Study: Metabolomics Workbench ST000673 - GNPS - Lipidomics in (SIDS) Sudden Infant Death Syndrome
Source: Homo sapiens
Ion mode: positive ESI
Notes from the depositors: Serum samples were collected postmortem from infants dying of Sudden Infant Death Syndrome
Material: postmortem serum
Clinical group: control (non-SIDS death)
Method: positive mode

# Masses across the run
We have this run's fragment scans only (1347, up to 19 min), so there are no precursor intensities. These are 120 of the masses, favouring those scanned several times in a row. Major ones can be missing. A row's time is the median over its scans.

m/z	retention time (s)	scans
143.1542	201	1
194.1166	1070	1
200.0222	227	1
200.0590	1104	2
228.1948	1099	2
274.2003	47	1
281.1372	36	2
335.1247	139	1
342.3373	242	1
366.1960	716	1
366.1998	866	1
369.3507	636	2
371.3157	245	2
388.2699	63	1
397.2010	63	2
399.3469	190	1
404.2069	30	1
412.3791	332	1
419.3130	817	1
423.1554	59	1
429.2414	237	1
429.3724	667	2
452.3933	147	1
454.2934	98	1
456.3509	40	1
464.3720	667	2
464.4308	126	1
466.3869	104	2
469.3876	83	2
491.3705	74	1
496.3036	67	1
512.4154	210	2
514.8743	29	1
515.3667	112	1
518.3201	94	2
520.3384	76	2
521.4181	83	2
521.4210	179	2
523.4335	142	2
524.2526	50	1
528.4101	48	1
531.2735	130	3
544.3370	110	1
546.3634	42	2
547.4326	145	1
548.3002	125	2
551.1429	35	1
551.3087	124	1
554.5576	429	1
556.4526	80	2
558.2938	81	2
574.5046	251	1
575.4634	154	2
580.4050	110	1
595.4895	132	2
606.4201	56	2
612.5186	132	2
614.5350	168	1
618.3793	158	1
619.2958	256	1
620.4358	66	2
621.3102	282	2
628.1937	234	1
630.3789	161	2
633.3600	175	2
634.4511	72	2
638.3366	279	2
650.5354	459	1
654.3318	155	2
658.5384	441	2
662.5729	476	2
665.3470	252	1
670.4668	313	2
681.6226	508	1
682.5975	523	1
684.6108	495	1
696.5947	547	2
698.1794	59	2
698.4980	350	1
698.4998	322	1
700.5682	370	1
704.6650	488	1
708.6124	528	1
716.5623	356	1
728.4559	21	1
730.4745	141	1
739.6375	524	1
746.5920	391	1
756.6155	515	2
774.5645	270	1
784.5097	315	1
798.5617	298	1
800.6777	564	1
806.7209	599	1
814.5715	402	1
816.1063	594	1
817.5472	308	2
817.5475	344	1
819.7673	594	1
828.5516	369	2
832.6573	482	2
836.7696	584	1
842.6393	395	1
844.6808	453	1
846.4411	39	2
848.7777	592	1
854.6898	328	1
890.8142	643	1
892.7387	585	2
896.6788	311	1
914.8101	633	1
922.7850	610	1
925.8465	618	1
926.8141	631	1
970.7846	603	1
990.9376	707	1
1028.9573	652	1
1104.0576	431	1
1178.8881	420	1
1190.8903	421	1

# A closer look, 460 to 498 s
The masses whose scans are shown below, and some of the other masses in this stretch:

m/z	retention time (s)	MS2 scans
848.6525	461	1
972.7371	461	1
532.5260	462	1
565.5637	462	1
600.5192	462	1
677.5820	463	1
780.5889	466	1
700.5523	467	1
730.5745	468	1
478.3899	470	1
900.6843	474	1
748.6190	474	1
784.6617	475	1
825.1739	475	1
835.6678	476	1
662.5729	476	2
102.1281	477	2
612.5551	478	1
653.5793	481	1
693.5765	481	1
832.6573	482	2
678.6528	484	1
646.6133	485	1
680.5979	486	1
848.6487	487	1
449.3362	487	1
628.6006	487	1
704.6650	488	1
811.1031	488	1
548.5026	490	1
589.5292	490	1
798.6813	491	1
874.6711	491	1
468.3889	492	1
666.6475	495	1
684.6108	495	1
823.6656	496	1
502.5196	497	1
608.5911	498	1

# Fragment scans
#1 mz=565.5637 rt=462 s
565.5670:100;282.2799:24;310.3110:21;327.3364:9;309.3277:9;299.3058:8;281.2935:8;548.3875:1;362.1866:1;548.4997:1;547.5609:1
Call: Likely N-[2-(hexadecanoylamino)ethyl]octadecanamide, CCCCCCCCCCCCCCCCCC(=O)NCCNC(=O)CCCCCCCCCCCCCCC or a close isomer (C36H72N2O2, [M+H]+). Likely class: Fatty Acyls.
Peaks:
- 281.2935 = C18H37N2+
- 282.2799 = C18H36NO+
- 299.3058 = C18H39N2O+
- 309.3277 = C20H41N2+
- 310.3110 = C20H40NO+
- 327.3364 = C20H43N2O+
- 565.5670 = C36H73N2O2+ precursor

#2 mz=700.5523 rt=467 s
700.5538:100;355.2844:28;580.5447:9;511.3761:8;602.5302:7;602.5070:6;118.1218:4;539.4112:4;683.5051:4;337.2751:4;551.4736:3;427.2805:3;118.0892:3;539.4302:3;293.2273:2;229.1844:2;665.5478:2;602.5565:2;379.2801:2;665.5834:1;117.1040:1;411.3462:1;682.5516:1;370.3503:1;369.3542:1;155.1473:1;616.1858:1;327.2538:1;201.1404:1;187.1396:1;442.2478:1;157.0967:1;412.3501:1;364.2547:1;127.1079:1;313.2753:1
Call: Ion formula probably C43H74NO6+. Likely class: Glycerolipids.
Peaks:
- 293.2273 = C22H29+
- 327.2538 = C19H35O4+
- 337.2751 = C21H37O3+
- 355.2844 = C21H39O4+
- 369.3542 = C27H45+
- 411.3462 = C25H47O4+
- 511.3761 = C33H51O4+ (C10H23NO2 lost)
- 539.4112 = C35H55O4+ (C8H19NO2 lost)
- 539.4302 = C32H59O6+ (C11H15N lost)
- 551.4736 = C37H61NO2+•
- 580.5447 = C40H70NO+ (C3H4O5 lost)
- 602.5070 = C42H66O2+•
- 602.5302 = C42H68NO+
- 700.5538 = C43H74NO6+ precursor

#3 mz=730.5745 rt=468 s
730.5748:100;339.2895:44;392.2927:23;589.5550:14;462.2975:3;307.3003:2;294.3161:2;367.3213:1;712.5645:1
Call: Tentatively the lipid PE O-36:2 (C41H80NO7P, [M+H]+).
Peaks:
- 307.3003 = C21H39O+
- 339.2895 = C21H39O3+
- 462.2975 = C23H45NO6P+
- 589.5550 = C39H73O3+ (C2H8NO4P lost)
- 730.5748 = C41H81NO7P+ precursor

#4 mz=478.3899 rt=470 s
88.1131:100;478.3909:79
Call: Ion formula probably C29H52NO4+. Likely class: Steroids and steroid derivatives.
Peaks:
- 88.1131 = C5H14N+
- 478.3909 = C29H52NO4+ precursor

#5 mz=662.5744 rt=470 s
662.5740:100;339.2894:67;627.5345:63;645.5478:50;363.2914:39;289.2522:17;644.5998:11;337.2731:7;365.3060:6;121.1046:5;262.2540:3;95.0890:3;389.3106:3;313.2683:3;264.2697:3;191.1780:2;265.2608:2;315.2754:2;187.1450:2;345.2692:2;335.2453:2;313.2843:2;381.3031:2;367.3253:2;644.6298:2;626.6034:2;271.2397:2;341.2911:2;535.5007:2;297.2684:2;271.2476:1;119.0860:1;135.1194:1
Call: The fragments point to diacylglycerol: DG 18:1_20:3, C41H72O5, [M+NH4]+. Chain lengths come from the fragments; sn-positions and double-bond positions are open.
Peaks:
- 262.2540 = C18H32N+
- 264.2697 = C18H34N+
- 289.2522 = C20H33O+
- 337.2731 = C21H37O3+
- 339.2894 = C21H39O3+
- 363.2914 = C23H39O3+
- 365.3060 = C23H41O3+
- 627.5345 = C41H71O4+ (H2O + NH3 lost)
- 645.5478 = C41H73O5+ (NH3 lost)
- 662.5740 = C41H76NO5+ precursor

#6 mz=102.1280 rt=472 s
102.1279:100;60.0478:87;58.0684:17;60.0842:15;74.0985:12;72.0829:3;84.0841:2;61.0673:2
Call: Ion formula probably C6H16N+. Much of the strong signal is not assigned to this ion.

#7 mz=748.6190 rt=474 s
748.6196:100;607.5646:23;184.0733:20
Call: Tentatively the lipid PC O-34:0 (C42H86NO7P, [M+H]+).
Peaks:
- 184.0733 = C5H15NO4P+
- 607.5646 = C39H75O4+
- 748.6196 = C42H87NO7P+ precursor

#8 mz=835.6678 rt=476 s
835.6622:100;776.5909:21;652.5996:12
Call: Likely formula C47H93N2O6P ([M+Na]+, ion C47H93N2NaO6P+).
Peaks:
- 776.5909 = C44H84NNaO6P+ (C3H9N lost)
- 835.6622 = C47H93N2NaO6P+ precursor

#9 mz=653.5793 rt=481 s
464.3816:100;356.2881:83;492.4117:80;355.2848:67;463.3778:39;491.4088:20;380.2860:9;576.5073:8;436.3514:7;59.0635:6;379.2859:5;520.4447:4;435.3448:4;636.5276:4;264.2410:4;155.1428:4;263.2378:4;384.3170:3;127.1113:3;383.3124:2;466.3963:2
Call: Ion formula probably C39H77N2O5+. Another ion of the same compound would help confirm this.

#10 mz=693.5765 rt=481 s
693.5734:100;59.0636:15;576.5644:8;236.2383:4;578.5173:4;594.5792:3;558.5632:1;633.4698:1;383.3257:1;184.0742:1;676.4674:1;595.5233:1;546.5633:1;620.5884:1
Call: The ion is C41H77N2O6+. Another ion of the same compound would help confirm this.

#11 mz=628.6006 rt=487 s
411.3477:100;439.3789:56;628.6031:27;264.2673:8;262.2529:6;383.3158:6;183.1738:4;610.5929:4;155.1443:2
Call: The ion is C42H78NO2+. A better scan would help confirm this. Much of the strong signal is not assigned to this ion.

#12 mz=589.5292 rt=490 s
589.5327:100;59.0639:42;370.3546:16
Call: The ion is C37H69N2O3+. Another ion of the same compound would help confirm this.

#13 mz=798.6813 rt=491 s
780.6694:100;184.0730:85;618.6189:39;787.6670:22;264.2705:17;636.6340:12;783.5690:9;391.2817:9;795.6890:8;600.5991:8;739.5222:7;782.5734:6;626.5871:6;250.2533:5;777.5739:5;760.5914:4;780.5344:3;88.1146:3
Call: Losses from the precursor: H2O to 780.6694, C6H12O6 to 618.6189. Formula: undetermined. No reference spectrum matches.

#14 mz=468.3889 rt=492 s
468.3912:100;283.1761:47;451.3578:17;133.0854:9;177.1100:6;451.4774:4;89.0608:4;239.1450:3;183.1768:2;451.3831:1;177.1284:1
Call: Ion formula probably C24H54NO7+. The call may need more than this one scan.
Chance of each structure for C24H50O7 [M+NH4]+:
- CCCCCCCCCCOCC(C)OCC(C)OCCOCCOCCOCCO (in silico) (0.11)
- something else (0.89)
Peaks:
- 283.1761 = C12H27O7+ (C12H27N lost)
- 468.3912 = C24H54NO7+ precursor

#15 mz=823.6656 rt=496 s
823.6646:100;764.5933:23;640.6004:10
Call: [M+Na]+ of SM 41:1;O2, C46H93N2O6P.
Peaks:
- 764.5933 = C43H84NNaO6P+ (C3H9N lost)
- 823.6646 = C46H93N2NaO6P+ precursor

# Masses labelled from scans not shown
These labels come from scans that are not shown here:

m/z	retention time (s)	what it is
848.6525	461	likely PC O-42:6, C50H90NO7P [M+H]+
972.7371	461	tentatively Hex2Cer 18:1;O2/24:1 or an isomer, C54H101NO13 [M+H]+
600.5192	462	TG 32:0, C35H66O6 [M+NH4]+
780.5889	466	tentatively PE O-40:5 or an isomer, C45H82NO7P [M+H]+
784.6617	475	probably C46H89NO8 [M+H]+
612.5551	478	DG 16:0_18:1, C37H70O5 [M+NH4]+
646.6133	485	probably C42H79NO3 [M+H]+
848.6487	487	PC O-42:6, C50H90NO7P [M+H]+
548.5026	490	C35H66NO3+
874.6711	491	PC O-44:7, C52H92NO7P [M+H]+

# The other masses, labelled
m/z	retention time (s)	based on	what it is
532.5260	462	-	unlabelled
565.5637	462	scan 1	likely N-[2-(hexadecanoylamino)ethyl]octadecanamide or an isomer, C36H72N2O2 [M+H]+, usually a lab contaminant
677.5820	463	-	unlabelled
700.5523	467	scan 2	tentatively C43H74NO6+
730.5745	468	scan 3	tentatively PE O-36:2, C41H80NO7P [M+H]+
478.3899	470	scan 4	tentatively C29H52NO4+
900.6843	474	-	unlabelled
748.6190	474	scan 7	tentatively PC O-34:0, C42H86NO7P [M+H]+
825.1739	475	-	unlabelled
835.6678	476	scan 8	probably C47H93N2O6P [M+Na]+
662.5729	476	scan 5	DG 18:1_20:3, C41H72O5 [M+NH4]+
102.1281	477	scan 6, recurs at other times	tentatively C6H16N+ (the spectrum may be mixed) (perhaps background, or a peak's tail)
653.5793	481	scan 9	tentatively C39H77N2O5+
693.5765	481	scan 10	probably C41H77N2O6+
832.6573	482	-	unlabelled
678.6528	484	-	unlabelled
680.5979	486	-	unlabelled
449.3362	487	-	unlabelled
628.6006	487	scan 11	probably C42H78NO2+ (the spectrum may be mixed)
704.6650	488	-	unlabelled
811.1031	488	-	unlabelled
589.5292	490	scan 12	probably C37H69N2O3+
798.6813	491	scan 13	unlabelled
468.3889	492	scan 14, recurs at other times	tentatively C24H54NO7+ (perhaps background, or a peak's tail)
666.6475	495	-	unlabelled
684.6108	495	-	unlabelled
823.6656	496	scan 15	SM 41:1;O2, C46H93N2O6P [M+Na]+
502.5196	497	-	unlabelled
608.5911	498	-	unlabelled